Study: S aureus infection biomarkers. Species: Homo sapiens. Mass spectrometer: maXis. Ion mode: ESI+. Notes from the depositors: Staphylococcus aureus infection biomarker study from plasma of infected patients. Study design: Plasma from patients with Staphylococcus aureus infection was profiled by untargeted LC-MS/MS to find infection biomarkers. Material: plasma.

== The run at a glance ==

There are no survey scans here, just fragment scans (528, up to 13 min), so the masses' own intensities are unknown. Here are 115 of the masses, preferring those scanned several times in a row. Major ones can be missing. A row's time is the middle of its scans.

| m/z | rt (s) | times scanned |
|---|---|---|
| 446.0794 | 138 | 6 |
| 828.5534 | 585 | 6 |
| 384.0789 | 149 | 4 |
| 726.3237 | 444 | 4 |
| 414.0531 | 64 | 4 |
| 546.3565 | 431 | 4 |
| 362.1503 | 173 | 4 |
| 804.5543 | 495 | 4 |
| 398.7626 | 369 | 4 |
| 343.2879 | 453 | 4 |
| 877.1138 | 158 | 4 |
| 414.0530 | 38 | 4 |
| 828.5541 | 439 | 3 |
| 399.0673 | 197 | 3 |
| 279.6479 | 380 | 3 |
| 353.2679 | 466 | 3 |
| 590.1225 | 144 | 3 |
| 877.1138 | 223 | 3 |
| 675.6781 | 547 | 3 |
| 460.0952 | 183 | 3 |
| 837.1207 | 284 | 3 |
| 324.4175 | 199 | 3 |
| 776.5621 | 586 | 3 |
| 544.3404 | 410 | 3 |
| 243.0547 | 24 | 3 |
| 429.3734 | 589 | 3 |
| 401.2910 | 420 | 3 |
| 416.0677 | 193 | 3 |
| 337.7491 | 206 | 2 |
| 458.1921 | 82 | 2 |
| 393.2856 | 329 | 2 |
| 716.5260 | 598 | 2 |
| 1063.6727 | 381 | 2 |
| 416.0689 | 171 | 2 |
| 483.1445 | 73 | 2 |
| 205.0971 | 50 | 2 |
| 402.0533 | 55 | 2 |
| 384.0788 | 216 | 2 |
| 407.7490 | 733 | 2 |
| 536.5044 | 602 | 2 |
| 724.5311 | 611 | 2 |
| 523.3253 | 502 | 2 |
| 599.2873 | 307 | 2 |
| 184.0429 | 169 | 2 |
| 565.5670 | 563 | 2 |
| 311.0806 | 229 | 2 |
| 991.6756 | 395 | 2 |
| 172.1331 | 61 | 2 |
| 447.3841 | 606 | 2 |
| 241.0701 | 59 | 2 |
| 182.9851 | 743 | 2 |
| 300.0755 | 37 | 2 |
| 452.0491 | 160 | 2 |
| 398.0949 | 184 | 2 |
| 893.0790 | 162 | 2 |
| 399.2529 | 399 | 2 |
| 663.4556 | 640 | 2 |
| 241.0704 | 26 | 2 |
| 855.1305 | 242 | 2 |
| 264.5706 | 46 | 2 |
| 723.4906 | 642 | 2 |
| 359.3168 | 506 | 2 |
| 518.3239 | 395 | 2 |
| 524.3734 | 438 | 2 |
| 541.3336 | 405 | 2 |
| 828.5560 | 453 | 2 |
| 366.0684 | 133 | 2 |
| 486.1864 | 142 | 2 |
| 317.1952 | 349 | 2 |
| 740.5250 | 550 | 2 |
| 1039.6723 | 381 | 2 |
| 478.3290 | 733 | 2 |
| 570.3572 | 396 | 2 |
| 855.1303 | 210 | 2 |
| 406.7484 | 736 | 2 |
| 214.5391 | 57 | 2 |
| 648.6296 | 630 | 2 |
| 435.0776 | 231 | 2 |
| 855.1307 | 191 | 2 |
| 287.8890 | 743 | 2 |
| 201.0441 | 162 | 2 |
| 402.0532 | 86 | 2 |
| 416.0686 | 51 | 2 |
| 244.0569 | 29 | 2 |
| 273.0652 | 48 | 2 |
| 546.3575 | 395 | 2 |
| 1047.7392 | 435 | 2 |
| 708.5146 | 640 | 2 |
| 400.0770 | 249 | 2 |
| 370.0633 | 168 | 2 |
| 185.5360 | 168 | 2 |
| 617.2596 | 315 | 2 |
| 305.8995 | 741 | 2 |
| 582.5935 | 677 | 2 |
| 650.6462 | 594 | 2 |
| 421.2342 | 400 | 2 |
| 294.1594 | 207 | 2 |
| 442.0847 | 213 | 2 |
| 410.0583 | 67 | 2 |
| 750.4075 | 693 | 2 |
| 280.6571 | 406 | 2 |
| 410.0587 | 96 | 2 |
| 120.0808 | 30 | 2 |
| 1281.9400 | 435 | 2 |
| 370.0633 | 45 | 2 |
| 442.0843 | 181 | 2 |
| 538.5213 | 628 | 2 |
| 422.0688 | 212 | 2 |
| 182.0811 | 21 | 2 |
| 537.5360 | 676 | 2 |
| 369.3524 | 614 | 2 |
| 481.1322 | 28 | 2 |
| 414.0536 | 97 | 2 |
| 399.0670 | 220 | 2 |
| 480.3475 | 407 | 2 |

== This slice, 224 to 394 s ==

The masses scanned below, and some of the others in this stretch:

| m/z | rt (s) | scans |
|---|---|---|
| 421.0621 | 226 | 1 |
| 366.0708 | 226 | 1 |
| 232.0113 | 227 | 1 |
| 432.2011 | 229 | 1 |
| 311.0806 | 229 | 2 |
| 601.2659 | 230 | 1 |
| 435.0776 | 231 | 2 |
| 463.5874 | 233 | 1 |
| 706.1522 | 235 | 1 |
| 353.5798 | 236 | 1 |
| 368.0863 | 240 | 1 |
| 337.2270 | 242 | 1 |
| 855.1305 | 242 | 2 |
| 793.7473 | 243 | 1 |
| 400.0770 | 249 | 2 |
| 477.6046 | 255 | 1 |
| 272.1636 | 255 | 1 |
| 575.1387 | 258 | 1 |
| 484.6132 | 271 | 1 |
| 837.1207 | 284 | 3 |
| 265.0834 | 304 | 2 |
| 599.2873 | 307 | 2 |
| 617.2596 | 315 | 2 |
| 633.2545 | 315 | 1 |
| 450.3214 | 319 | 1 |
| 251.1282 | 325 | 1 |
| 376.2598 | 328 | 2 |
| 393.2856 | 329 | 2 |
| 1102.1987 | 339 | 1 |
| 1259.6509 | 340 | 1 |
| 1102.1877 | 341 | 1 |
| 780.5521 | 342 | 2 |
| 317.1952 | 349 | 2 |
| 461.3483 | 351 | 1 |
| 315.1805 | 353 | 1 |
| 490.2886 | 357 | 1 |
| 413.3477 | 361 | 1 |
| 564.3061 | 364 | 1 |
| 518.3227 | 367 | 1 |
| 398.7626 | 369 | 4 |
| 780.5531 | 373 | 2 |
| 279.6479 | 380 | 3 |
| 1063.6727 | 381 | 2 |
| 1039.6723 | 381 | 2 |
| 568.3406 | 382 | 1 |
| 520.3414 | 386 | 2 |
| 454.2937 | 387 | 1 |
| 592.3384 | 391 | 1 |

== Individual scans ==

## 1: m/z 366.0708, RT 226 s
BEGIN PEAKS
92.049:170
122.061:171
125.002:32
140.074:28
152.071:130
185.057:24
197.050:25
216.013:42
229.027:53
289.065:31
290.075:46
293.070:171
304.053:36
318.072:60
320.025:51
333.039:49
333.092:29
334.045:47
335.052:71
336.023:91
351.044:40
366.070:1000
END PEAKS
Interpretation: Ion formula C16H14F2N3O3S+; adduct and structure open. Confidence 0.95. Class: Benzimidazoles.
Assigned peaks:
- 197.050 C12H6FN2+
- 229.027 C9H7F2N2OS+
- 334.045 C15H10F2N3O2S+ (loss of CH4O)
- 336.023 C14H8F2N3O3S+ (loss of C2H6)
- 366.070 precursor

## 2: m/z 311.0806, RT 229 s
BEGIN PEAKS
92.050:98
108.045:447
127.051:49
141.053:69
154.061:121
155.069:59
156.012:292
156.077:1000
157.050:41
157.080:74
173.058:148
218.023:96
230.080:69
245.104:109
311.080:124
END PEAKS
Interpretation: [M+H]+ of C12H14N4O4S, probably Sulfadimethoxine, COc1cc(NS(=O)(=O)c2ccc(N)cc2)nc(OC)n1. Confidence 0.79. Class: Benzene and substituted derivatives.
Assigned peaks:
- 92.050 C6H6N+ (*c1ccc(N)cc1)
- 108.045 C6H6NO+
- 127.051 C5H7N2O2+
- 154.061 C6H8N3O2+ (*Nc1cc(OC)nc(OC)n1)
- 156.012 C6H6NO2S+ (*S(=O)(=O)c1ccc(N)cc1)
- 156.077 C6H10N3O2+ (*Nc1cc(OC)nc(OC)n1)
- 218.023 C6H8N3O4S+ (*S(=O)(=O)Nc1cc(OC)nc(OC)n1)
- 245.104 C12H13N4O2+ (loss of H2O2S)
- 311.080 precursor
Candidates for C12H14N4O4S [M+H]+, with the chance of each:
- Sulfadimethoxine, COc1cc(NS(=O)(=O)c2ccc(N)cc2)nc(OC)n1: 0.79
- sulphamoprine, COc1cc(OC)nc(NS(=O)(=O)c2ccc(N)cc2)n1: 0.09
- Sulfadoxine, COc1ncnc(NS(=O)(=O)c2ccc(N)cc2)c1OC: 0.05
- not listed: 0.07

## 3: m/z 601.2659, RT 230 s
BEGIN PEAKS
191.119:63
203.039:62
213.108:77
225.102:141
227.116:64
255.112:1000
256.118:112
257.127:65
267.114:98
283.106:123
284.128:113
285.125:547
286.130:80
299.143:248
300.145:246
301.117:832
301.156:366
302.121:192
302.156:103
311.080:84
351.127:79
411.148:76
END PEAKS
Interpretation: Likely formula C33H36N4O7 ([M+H]+, ion C33H37N4O7+). Confidence 0.95. Class: Tetrapyrroles and derivatives.
Assigned peaks:
- 191.119 C11H15N2O+
- 213.108 C6H17N2O6+
- 225.102 C14H13N2O+
- 255.112 C15H15N2O2+
- 267.114 C16H15N2O2+
- 284.128 C17H18NO3+
- 299.143 C22H19O+
- 300.145 C14H22NO6+
- 301.156 C17H21N2O3+

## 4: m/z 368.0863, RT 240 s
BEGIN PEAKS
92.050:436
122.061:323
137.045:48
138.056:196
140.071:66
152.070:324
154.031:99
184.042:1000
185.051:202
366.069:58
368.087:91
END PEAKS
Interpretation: Formula C16H15F2N3O3S, ion [M+H]+. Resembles Pantoprazole sulfide (COc1ccnc(CSc2nc3cc(OC(F)F)ccc3[nH]2)c1OC) but not peak for peak; possibly an isomer.
Assigned peaks:
- 137.045 C5H10FOS+
- 152.070 C8H10NO2+
- 368.087 precursor

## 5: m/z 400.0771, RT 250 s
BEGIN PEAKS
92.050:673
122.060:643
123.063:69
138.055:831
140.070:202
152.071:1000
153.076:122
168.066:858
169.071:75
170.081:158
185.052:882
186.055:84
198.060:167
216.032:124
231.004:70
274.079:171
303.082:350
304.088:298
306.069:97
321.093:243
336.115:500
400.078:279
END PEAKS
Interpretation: [M+H]+ of C16H15F2N3O5S, probably COc1ccnc(CS(=O)(=O)c2nc3ccc(OC(F)F)cc3[nH]2)c1OC. Confidence 0.80. Class: Benzimidazoles.
Assigned peaks:
- 140.070 C7H10NO2+ (*c1nccc(OC)c1OC)
- 304.088 C15H12F2N3O2+ (loss of CH4O3S)
- 336.115 C16H16F2N3O3+ (loss of O2S)
- 400.078 precursor
Candidates for C16H15F2N3O5S [M+H]+, with the chance of each:
- COc1ccnc(CS(=O)(=O)c2nc3ccc(OC(F)F)cc3[nH]2)c1OC: 0.80
- not listed: 0.20

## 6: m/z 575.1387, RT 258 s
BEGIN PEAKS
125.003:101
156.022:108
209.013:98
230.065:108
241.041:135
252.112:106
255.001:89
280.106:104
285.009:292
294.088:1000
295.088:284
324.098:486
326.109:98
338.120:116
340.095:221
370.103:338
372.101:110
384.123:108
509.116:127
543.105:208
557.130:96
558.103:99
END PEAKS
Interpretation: Ranked ion formulas (unconfirmed): C22H27N2O16+ 0.10.

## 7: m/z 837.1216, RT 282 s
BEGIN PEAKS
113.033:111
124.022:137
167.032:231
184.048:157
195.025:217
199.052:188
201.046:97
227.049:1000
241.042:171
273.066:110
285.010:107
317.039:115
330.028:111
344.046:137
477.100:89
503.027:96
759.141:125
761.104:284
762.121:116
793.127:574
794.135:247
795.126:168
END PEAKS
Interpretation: Losses from the precursor: CO2 to 793.127. Low-mass fragments fit 113.033 C4H5N2O2+.

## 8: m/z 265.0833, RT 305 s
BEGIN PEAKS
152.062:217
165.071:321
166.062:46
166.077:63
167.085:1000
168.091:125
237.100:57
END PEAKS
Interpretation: Ranked ion formulas (unconfirmed): C15H14NaO3+ 0.11.

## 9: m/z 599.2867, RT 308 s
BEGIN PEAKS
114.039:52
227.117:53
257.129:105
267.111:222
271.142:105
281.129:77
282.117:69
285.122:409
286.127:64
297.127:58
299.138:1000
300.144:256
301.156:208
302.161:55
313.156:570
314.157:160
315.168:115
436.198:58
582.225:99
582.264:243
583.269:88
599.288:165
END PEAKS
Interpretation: [M+H]+ of C34H38N4O6; a weak lead is C=CC1=C(C)C(=Cc2[nH]c(Cc3[nH]c(C=C4NC(=O)C(C)=C4C=C)c(C)c3CCC(=O)O)c(CCC(=O)OC)c2C)NC1=O or something close to it. Confidence 0.51. Class: Tetrapyrroles and derivatives.
Assigned peaks:
- 227.117 C14H15N2O+
- 257.129 C15H17N2O2+
- 271.142 C11H19N4O4+
- 281.129 C17H17N2O2+
- 582.264 C34H36N3O6+ (loss of NH3)
- 599.288 precursor
Candidates for C34H38N4O6 [M+H]+, with the chance of each:
- C=CC1=C(C)C(=Cc2[nH]c(Cc3[nH]c(C=C4NC(=O)C(C)=C4C=C)c(C)c3CCC(=O)O)c(CCC(=O)OC)c2C)NC1=O: 0.10
- C=CC1=C(C)C(=O)NC1=Cc1[nH]c(Cc2[nH]c(C=C3NC(=O)C(C)=C3C=C)c(C)c2CCC(=O)OC)c(CCC(=O)O)c1C: 0.04
- not listed: 0.86

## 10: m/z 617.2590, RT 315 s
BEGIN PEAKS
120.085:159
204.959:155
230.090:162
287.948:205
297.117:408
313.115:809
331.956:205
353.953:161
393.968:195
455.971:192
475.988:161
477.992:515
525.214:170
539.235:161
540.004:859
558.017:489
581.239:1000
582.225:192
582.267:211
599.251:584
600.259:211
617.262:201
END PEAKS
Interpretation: Ion formula probably C33H37N4O8+. This scan alone may not settle the call. Confidence 0.75.
Assigned peaks:
- 313.115 C12H17N4O6+
- 525.214 C30H29N4O5+ (loss of C3H8O3)
- 581.239 C33H33N4O6+ (loss of 2 H2O)
- 582.225 C33H32N3O7+ (loss of H2O + NH3)
- 599.251 C33H35N4O7+ (loss of H2O)
- 617.262 precursor

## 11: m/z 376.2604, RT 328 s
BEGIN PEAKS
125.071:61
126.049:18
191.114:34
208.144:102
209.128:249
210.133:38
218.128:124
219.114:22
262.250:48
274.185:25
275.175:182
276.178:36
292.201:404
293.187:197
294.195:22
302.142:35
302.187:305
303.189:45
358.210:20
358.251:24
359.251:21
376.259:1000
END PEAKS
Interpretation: Tentatively CC(C)(C)C(=O)Nc1cc(NC(=O)C(C)(C)C)cc(NC(=O)C(C)(C)C)c1 (C21H33N3O3, [M+H]+). Confidence 0.70. Class: Benzene and substituted derivatives.
Assigned peaks:
- 125.071 C6H9N2O+
- 208.144 C11H18N3O+
- 209.128 C11H17N2O2+
- 218.128 C12H16N3O+
- 219.114 C12H15N2O2+
- 275.175 C16H23N2O2+
- 292.201 C16H26N3O2+ (loss of C5H8O)
- 293.187 C16H25N2O3+ (loss of C5H9N)
- 302.187 C17H24N3O2+ (loss of C4H10O)
- 358.251 C21H32N3O2+ (loss of H2O)
- 376.259 precursor
Candidates for C21H33N3O3 [M+H]+, with the chance of each:
- CC(C)(C)C(=O)Nc1cc(NC(=O)C(C)(C)C)cc(NC(=O)C(C)(C)C)c1: 0.70
- not listed: 0.30

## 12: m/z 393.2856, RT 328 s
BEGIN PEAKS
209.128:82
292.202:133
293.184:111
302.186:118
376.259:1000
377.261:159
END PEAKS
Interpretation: Elutes with scan 11, and the two masses fit one molecule, C21H33N3O3, as [M+H]+ there and [M+NH4]+ here. Tentatively CC(C)(C)C(=O)Nc1cc(NC(=O)C(C)(C)C)cc(NC(=O)C(C)(C)C)c1 (C21H33N3O3, [M+NH4]+). Confidence 0.67. Class: Benzene and substituted derivatives.
Assigned peaks:
- 209.128 C11H17N2O2+
- 292.202 C16H26N3O2+
- 293.184 C16H25N2O3+
- 376.259 C21H34N3O3+ (loss of NH3)
Candidates for C21H33N3O3 [M+NH4]+, with the chance of each:
- CC(C)(C)C(=O)Nc1cc(NC(=O)C(C)(C)C)cc(NC(=O)C(C)(C)C)c1: 0.67
- N-[3,5-bis(2-methylbutanoylamino)phenyl]-2-methylbutanamide, CCC(C)C(=O)Nc1cc(NC(=O)C(C)CC)cc(NC(=O)C(C)CC)c1: 0.05
- not listed: 0.28

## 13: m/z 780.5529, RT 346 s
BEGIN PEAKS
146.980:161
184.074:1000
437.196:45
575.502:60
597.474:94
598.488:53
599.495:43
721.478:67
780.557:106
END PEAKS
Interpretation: Ion formula probably C42H80NNaO8P+. Confidence 0.62. Class: Glycerophospholipids.
Assigned peaks:
- 721.478 C39H71NaO8P+ (loss of C3H9N)
- 780.557 precursor

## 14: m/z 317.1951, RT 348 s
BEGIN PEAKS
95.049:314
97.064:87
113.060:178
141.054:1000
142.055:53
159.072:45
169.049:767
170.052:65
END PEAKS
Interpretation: Likely formula C16H28O6 ([M+H]+, ion C16H29O6+). Confidence 0.98.
Assigned peaks:
- 95.049 C6H7O+
- 97.064 C6H9O+
- 113.060 C6H9O2+
- 141.054 C7H9O3+
- 169.049 C8H9O4+

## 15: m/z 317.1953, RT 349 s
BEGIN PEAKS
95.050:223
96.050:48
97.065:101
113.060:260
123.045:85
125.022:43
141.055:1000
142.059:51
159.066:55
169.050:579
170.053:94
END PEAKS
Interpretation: Likely formula C16H28O6 ([M+H]+, ion C16H29O6+). Confidence 0.98.
Assigned peaks:
- 95.050 C6H7O+
- 97.065 C6H9O+
- 113.060 C6H9O2+
- 123.045 C7H7O2+
- 125.022 C6H5O3+
- 141.055 C7H9O3+
- 159.066 C7H11O4+
- 169.050 C8H9O4+

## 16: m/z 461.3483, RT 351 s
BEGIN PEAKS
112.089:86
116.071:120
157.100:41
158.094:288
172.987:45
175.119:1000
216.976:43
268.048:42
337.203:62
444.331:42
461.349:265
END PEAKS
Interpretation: Likely formula C26H44N4O3 ([M+H]+, ion C26H45N4O3+). Confidence 0.80.
Assigned peaks:
- 116.071 C5H10NO2+
- 157.100 C12H13+
- 175.119 C6H15N4O2+
- 461.349 precursor

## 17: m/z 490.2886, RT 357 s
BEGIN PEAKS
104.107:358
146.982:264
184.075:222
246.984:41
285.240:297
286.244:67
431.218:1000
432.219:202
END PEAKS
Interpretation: C22H46NO7P, [M+Na]+: LPC 14:0 or an isomer (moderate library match). The spectrum gives chain length, not branching or attachment site. (lysophosphatidylcholine).
Assigned peaks:
- 104.107 C5H14NO+
- 146.982 C2H5NaO4P+
- 285.240 C17H33O3+
- 431.218 C19H37NaO7P+ (loss of C3H9N)

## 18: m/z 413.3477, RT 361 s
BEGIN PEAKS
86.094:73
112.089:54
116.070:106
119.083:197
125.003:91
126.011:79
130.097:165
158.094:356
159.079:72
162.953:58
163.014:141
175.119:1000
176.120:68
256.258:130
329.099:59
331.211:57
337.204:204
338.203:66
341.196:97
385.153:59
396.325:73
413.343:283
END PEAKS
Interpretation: Ion formula probably C22H45N4O3+. Confidence 0.56. Class: Carboxylic acids and derivatives.
Assigned peaks:
- 116.070 C5H10NO2+
- 119.083 C4H11N2O2+
- 130.097 C5H12N3O+
- 158.094 C6H12N3O2+
- 175.119 C6H15N4O2+
- 396.325 C22H42N3O3+ (loss of NH3)
Candidates for C22H44N4O3 [M+H]+, with the chance of each:
- C16:0 N-Acyl Arginine, CCCCCCCCCCCCCCCC(=O)NC(CCCN=C(N)N)C(=O)O: 0.37
- not listed: 0.63

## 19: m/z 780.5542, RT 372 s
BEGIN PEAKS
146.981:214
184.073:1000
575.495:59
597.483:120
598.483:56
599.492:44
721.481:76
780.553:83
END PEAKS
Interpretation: Ion formula probably C42H80NNaO8P+. Confidence 0.62. Class: Glycerophospholipids.
Assigned peaks:
- 146.981 C2H5NaO4P+
- 721.481 C39H71NaO8P+ (loss of C3H9N)
- 780.553 precursor

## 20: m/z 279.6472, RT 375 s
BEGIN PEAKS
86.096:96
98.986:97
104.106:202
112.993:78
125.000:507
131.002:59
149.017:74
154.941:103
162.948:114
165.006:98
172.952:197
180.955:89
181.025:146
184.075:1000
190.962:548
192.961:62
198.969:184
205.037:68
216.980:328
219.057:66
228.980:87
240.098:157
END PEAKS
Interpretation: Not annotated.

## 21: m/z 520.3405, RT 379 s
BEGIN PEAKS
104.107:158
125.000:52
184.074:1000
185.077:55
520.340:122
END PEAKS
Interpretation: [M+H]+ of LPC 18:2, C26H50NO7P (rule-based lipid annotation).
Assigned peaks:
- 104.107 C5H14NO+
- 184.074 C5H15NO4P+
- 520.340 precursor

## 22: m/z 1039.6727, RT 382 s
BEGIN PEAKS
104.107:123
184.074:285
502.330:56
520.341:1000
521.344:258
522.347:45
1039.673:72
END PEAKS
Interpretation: Appears at about the same time as scan 21, and the two masses fit one molecule, C26H50NO7P, as [M+H]+ there and [2M+H]+ here. So this ion is probably C52H101N2O14P2+.

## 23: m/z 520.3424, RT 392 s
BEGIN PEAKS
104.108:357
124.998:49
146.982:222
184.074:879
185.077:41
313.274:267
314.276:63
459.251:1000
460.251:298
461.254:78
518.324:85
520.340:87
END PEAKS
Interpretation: Ion formula C26H51NO7P+; adduct and structure open. This scan alone may not settle the call. Some main peaks are unassigned, so the spectrum may be mixed.

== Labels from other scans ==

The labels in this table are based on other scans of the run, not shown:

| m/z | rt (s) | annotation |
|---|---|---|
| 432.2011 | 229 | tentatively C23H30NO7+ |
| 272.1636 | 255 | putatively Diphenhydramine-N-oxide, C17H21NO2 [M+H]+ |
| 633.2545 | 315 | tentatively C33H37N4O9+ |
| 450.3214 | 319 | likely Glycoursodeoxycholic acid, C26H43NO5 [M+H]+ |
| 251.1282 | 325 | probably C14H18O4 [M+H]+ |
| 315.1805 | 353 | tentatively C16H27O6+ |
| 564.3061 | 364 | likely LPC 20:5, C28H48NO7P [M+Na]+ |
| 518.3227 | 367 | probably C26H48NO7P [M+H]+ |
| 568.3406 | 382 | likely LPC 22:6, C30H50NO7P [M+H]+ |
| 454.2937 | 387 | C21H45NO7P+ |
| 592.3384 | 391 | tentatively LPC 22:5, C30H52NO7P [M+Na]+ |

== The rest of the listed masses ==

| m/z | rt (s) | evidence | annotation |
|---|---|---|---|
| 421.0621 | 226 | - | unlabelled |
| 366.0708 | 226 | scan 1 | C16H14F2N3O3S+ |
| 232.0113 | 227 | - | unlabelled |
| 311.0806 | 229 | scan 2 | likely Sulfadimethoxine, C12H14N4O4S [M+H]+, often an added standard |
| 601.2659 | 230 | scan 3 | probably C33H36N4O7 [M+H]+ |
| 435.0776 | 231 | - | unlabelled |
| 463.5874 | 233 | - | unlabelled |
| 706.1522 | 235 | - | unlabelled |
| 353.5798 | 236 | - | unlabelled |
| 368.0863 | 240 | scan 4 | tentatively Pantoprazole sulfide or an isomer, C16H15F2N3O3S [M+H]+ |
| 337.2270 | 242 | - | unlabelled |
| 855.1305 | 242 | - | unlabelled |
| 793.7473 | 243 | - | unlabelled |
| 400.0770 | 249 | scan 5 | likely COc1ccnc(CS(=O)(=O)c2nc3ccc(OC(F)F)cc3[nH]2)c1OC, C16H15F2N3O5S [M+H]+ |
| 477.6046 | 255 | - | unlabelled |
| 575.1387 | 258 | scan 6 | unlabelled |
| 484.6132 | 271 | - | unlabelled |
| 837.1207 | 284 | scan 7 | unlabelled |
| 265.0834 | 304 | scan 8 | unlabelled |
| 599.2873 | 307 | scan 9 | tentatively C=CC1=C(C)C(=Cc2[nH]c(Cc3[nH]c(C=C4NC(=O)C(C)=C4C=C)c(C)c3CCC(=O)O)c(CCC(=O)OC)c2C)NC1=O or an isomer, C34H38N4O6 [M+H]+ |
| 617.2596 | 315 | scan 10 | tentatively C33H37N4O8+ |
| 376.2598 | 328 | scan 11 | tentatively CC(C)(C)C(=O)Nc1cc(NC(=O)C(C)(C)C)cc(NC(=O)C(C)(C)C)c1, C21H33N3O3 [M+H]+, usually a lab contaminant |
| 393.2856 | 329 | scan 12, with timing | probably [M+NH4]+ of the molecule that gives 376.2598 (C21H33N3O3), usually a lab contaminant |
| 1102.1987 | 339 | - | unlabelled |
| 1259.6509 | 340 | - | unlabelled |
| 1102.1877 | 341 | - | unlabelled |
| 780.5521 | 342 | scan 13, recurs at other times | tentatively C42H80NNaO8P+ (perhaps background, or a peak's tail) |
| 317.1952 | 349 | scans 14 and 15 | probably C16H28O6 [M+H]+ |
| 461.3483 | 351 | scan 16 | probably C26H44N4O3 [M+H]+ |
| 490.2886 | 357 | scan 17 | tentatively LPC 14:0 or an isomer, C22H46NO7P [M+Na]+ |
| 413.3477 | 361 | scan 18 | tentatively C22H45N4O3+ |
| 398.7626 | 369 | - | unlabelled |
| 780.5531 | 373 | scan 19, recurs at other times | tentatively C42H80NNaO8P+ (perhaps background, or a peak's tail) |
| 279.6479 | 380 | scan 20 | unlabelled |
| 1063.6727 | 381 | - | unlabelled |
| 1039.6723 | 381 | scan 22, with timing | probably [2M+H]+ of the molecule that gives 520.3414 (LPC 18:2) |
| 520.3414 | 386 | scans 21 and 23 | LPC 18:2, C26H50NO7P [M+H]+ |

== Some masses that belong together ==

- At 328 s, 2 masses probably come from one molecule, tentatively CC(C)(C)C(=O)Nc1cc(NC(=O)C(C)(C)C)cc(NC(=O)C(C)(C)C)c1 (C21H33N3O3), usually a lab contaminant: 376.2598 [M+H]+ and 393.2856 [M+NH4]+.
- At 386 s, 2 masses probably come from one molecule, LPC 18:2 (C26H50NO7P): 520.3414 [M+H]+ and 1039.6723 [2M+H]+.